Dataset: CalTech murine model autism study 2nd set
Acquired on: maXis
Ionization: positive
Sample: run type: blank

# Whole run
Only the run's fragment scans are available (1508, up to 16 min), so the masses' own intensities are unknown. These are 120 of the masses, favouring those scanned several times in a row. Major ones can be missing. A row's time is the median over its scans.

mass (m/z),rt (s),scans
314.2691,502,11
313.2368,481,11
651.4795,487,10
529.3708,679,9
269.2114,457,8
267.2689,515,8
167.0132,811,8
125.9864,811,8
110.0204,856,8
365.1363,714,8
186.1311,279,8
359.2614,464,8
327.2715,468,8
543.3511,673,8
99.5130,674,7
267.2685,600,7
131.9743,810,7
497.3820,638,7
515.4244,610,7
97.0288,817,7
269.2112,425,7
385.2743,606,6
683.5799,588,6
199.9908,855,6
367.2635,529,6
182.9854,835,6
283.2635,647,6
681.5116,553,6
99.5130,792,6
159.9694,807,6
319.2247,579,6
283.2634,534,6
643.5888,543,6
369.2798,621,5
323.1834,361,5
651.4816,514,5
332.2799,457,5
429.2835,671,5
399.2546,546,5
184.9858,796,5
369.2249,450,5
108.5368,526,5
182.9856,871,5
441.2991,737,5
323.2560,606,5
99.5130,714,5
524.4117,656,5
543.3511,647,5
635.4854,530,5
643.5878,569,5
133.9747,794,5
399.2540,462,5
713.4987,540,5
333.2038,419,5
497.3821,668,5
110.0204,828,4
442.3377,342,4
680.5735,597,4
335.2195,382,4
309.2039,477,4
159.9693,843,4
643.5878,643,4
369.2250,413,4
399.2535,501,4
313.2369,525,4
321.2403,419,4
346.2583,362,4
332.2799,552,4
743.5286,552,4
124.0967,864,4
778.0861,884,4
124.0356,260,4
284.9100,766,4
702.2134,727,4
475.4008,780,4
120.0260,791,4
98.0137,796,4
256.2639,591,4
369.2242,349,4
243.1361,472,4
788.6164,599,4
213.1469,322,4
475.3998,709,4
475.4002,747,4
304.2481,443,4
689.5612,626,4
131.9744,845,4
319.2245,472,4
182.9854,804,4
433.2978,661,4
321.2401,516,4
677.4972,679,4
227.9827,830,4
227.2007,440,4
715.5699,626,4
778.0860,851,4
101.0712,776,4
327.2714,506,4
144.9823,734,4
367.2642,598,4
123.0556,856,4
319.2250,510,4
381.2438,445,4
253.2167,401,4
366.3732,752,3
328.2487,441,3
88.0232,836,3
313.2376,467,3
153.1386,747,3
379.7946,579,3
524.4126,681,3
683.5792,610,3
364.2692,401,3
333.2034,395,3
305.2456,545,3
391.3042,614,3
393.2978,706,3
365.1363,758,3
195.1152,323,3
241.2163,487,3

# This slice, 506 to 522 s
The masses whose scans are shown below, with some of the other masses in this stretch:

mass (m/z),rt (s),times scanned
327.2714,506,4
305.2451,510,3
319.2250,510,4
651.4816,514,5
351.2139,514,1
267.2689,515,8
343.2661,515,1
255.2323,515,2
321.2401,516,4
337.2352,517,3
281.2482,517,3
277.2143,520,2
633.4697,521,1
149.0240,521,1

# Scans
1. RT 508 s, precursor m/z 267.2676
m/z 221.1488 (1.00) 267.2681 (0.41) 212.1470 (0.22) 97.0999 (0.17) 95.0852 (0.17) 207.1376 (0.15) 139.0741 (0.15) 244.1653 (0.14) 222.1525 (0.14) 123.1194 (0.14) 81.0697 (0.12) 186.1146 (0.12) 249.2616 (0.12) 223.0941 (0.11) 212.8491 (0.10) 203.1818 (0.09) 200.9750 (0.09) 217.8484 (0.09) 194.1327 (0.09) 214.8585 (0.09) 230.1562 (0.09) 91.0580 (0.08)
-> Best ion formula, uncertain: C18H35O+. This scan alone may not settle the call. Some main peaks are unassigned, so the spectrum may be mixed.

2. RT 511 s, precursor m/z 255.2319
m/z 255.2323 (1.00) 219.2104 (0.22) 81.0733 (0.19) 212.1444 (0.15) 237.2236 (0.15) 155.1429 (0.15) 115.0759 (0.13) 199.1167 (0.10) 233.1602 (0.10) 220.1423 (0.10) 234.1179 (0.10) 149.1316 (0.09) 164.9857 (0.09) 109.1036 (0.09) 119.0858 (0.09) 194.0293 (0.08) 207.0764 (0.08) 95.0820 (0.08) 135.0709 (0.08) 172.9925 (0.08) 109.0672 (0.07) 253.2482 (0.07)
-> Ion formula C16H31O2+; adduct and structure open.

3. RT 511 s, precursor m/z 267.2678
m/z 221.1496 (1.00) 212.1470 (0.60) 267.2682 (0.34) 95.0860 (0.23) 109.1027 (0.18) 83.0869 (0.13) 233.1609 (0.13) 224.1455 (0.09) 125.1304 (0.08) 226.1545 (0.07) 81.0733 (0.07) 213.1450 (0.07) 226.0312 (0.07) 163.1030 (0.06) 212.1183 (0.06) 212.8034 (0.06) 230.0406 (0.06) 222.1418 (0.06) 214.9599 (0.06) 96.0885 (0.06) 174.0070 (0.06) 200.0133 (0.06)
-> Best ion formula, uncertain: C18H35O+. This scan alone may not settle the call. Some main peaks are unassigned, so the spectrum may be mixed.

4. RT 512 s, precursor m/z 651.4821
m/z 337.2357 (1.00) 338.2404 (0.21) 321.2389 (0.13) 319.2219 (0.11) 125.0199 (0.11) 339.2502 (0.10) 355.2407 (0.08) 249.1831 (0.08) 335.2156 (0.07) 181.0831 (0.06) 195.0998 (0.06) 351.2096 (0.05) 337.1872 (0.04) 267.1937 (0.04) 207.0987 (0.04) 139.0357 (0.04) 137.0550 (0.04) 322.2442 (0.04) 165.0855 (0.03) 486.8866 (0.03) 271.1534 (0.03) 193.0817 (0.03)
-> Best ion formula, uncertain: C36H68NaO8+.
Assigned peaks: 125.0199 = C4H6NaO3+ | 181.0831 = C8H14NaO3+ | 195.0998 = C9H16NaO3+ | 249.1831 = C14H26NaO2+ | 321.2389 = C18H34NaO3+ | 337.1872 = C15H29O8+ | 339.2502 = C18H36NaO4+

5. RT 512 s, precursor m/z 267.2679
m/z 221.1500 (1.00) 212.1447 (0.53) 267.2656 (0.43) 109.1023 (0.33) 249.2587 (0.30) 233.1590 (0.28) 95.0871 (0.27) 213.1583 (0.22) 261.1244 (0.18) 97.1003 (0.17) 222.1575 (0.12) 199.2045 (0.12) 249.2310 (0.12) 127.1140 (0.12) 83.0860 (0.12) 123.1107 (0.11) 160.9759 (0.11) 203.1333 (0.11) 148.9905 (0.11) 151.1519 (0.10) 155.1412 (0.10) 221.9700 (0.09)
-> Best ion formula, uncertain: C18H35O+. Some main peaks are unassigned, so the spectrum may be mixed.

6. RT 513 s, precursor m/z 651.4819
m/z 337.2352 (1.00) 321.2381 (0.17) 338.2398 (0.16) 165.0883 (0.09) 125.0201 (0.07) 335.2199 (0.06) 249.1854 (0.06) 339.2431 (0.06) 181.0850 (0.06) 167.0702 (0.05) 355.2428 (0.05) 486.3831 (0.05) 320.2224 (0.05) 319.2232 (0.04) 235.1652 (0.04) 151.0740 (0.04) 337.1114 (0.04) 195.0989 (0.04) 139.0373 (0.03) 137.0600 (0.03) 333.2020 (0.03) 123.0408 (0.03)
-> Best ion formula, uncertain: C36H68NaO8+.
Assigned peaks: 125.0201 = C4H6NaO3+ | 165.0883 = C8H14NaO2+ | 167.0702 = C9H11O3+ | 249.1854 = C16H25O2+ | 319.2232 = C18H32NaO3+ | 321.2381 = C18H34NaO3+ | 337.2352 = C18H34NaO4+

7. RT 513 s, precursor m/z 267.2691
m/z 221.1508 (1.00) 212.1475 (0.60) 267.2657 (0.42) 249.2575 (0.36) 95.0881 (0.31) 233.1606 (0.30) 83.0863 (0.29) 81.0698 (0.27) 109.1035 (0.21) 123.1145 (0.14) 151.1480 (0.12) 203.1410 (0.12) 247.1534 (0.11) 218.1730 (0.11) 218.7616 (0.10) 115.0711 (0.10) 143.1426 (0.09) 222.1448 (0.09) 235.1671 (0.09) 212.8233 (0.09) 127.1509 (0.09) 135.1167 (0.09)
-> Best ion formula, uncertain: C18H35O+. Some main peaks are unassigned, so the spectrum may be mixed.

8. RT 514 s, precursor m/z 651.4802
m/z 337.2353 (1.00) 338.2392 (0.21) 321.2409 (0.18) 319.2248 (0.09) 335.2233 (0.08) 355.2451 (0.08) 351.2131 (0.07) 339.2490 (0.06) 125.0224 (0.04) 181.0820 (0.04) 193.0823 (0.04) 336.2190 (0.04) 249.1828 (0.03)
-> Best ion formula, uncertain: C36H68NaO8+.
Assigned peaks: 319.2248 = C18H32NaO3+ | 335.2233 = C20H31O4+ | 339.2490 = C18H36NaO4+

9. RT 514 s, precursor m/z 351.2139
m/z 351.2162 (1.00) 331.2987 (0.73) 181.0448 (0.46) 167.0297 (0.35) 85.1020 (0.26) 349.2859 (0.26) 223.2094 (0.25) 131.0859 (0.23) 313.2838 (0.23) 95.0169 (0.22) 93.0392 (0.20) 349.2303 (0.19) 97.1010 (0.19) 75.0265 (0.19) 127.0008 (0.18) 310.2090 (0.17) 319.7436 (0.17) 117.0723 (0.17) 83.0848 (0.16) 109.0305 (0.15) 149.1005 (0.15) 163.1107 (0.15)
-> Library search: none. No formula scored well. By mass alone: 131.0859 C10H11+, 97.1010 C7H13+, 85.1020 C6H13+, 83.0848 C6H11+.

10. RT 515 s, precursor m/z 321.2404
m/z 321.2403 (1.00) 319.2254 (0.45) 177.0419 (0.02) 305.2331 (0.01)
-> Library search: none. Formula candidates: C20H33O3+ 0.18.

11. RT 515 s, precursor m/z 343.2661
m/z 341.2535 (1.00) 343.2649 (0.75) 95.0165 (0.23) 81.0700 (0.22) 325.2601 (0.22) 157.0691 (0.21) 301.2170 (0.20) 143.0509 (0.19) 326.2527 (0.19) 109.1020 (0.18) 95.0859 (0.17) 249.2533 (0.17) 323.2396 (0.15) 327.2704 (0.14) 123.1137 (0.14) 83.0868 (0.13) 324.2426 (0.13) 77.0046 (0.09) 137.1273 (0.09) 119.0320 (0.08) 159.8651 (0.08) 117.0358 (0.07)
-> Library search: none. No formula scored well. By mass alone: 109.1020 C8H13+, 95.0859 C7H11+, 83.0868 C6H11+, 81.0700 C6H9+.

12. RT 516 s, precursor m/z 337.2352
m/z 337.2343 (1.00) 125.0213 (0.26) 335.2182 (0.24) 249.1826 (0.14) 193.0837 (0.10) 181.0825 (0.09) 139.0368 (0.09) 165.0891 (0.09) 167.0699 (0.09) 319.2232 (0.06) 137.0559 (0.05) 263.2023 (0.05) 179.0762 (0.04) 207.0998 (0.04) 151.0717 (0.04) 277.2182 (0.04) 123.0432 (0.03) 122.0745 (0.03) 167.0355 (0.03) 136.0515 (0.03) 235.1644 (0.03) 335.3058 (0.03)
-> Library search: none. Formula candidates: C18H34NaO4+ 0.17. Neutral losses: H2O to 319.2232.

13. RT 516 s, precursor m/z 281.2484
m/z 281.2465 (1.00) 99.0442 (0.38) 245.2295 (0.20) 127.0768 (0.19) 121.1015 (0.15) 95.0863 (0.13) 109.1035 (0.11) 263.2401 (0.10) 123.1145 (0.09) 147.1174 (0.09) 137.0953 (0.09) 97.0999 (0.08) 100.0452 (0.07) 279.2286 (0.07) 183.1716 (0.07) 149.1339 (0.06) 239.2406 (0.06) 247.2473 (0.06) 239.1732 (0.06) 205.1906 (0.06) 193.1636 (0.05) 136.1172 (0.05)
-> Ion formula C18H33O2+; adduct and structure open.

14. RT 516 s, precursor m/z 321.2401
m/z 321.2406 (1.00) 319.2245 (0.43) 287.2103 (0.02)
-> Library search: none. Formula candidates: C15H33N2O5+ 0.09.

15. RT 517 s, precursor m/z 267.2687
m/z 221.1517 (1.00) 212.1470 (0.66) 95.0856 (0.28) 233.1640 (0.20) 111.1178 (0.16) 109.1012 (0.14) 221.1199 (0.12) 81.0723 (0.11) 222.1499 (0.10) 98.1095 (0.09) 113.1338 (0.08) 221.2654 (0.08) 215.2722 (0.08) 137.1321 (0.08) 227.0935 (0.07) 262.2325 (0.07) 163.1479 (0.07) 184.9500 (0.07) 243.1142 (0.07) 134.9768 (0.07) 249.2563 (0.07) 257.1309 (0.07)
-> Best ion formula, uncertain: C18H35O+. Some main peaks are unassigned, so the spectrum may be mixed.

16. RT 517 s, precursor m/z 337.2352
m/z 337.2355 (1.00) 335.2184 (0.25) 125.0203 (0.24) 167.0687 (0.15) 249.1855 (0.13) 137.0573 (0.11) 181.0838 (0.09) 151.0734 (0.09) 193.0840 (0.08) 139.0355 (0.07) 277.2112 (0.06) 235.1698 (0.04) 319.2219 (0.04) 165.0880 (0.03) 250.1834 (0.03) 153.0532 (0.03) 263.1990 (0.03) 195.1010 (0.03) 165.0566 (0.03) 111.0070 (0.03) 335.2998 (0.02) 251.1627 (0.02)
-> Best ion formula, uncertain: C18H34NaO4+.
Assigned peaks: 125.0203 = C4H6NaO3+ | 137.0573 = C6H10NaO2+ | 151.0734 = C7H12NaO2+ | 153.0532 = C6H10NaO3+ | 165.0880 = C8H14NaO2+ | 167.0687 = C7H12NaO3+ | 181.0838 = C8H14NaO3+ | 193.0840 = C9H14NaO3+ | 195.1010 = C9H16NaO3+ | 235.1698 = C15H23O2+ | 249.1855 = C16H25O2+ | 337.2355 = C18H34NaO4+ precursor

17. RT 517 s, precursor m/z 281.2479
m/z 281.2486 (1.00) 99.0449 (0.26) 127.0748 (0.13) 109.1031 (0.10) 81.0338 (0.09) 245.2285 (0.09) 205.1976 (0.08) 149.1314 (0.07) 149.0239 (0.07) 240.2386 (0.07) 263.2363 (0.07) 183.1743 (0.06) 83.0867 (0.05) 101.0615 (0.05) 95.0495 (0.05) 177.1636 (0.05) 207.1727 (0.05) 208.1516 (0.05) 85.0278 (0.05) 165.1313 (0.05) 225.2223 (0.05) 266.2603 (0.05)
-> Likely formula C18H32O2 ([M+H]+, ion C18H33O2+).

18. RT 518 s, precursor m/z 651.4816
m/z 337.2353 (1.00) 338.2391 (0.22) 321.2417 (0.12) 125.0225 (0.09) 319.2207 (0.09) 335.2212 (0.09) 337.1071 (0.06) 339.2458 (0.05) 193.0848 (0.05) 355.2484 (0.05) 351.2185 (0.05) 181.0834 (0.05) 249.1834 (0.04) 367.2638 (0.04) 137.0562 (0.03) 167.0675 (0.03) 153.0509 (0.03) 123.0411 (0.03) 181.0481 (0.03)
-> Best ion formula, uncertain: C36H68NaO8+.
Assigned peaks: 125.0225 = C6H5O3+ | 181.0834 = C8H14NaO3+ | 351.2185 = C20H31O5+

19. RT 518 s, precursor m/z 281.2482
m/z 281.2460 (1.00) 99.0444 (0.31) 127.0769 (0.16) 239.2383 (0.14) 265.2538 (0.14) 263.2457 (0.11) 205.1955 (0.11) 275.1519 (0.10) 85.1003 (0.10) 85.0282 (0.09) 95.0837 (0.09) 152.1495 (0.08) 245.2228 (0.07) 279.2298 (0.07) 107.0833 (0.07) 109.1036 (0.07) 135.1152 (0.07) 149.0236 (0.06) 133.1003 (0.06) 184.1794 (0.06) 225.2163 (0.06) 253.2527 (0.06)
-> Ion formula C18H33O2+; adduct and structure open.

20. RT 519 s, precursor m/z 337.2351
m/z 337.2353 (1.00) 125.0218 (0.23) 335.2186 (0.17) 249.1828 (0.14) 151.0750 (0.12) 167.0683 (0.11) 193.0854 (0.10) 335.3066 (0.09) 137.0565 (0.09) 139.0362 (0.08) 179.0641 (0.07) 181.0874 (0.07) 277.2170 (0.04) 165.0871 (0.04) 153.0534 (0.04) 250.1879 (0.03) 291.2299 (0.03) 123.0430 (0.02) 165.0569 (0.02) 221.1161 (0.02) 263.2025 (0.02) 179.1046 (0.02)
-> Best ion formula, uncertain: C18H34NaO4+.
Assigned peaks: 125.0218 = C4H6NaO3+ | 137.0565 = C6H10NaO2+ | 139.0362 = C5H8NaO3+ | 151.0750 = C9H11O2+ | 153.0534 = C6H10NaO3+ | 167.0683 = C7H12NaO3+ | 179.1046 = C9H16NaO2+ | 193.0854 = C9H14NaO3+ | 221.1161 = C11H18NaO3+ | 249.1828 = C14H26NaO2+ | 263.2025 = C17H27O2+ | 277.2170 = C18H29O2+ | 291.2299 = C17H32NaO2+ | 337.2353 = C18H34NaO4+ precursor

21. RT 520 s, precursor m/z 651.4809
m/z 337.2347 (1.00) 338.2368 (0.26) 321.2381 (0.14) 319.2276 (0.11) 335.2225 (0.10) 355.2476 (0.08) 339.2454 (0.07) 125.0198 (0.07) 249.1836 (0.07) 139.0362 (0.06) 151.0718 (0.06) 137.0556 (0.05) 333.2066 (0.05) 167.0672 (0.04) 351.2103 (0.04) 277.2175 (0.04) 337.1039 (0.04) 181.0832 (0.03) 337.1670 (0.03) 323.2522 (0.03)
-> Best ion formula, uncertain: C36H68NaO8+.
Assigned peaks: 139.0362 = C5H8NaO3+ | 167.0672 = C7H12NaO3+ | 319.2276 = C20H31O3+ | 321.2381 = C18H34NaO3+ | 337.2347 = C18H34NaO4+

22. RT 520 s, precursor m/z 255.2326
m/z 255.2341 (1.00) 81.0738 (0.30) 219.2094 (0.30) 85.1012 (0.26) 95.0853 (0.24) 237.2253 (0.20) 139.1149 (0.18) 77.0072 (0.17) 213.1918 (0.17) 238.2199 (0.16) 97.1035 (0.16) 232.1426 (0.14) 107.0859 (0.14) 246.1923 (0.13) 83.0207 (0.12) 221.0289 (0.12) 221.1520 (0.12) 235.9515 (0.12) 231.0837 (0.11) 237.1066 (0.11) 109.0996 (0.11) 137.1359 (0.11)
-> Best ion formula, uncertain: C16H31O2+. Some main peaks are unassigned, so the spectrum may be mixed.

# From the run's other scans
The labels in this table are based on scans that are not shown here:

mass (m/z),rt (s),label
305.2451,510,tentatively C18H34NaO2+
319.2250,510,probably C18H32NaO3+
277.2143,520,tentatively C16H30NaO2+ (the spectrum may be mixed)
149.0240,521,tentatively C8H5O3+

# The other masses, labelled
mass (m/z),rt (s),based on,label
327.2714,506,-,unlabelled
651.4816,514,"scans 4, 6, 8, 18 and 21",tentatively C36H68NaO8+
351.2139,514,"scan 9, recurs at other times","unlabelled (perhaps background, or a peak's tail)"
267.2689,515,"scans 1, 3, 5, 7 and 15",tentatively C18H35O+ (the spectrum may be mixed)
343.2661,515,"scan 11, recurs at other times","unlabelled (perhaps background, or a peak's tail)"
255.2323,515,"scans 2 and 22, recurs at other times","probably C16H31O2+ (perhaps background, or a peak's tail)"
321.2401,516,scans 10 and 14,unlabelled
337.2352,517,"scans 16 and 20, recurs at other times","tentatively C18H34NaO4+ (perhaps background, or a peak's tail)"
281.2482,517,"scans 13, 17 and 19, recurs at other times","probably C18H32O2 [M+H]+ (perhaps background, or a peak's tail)"
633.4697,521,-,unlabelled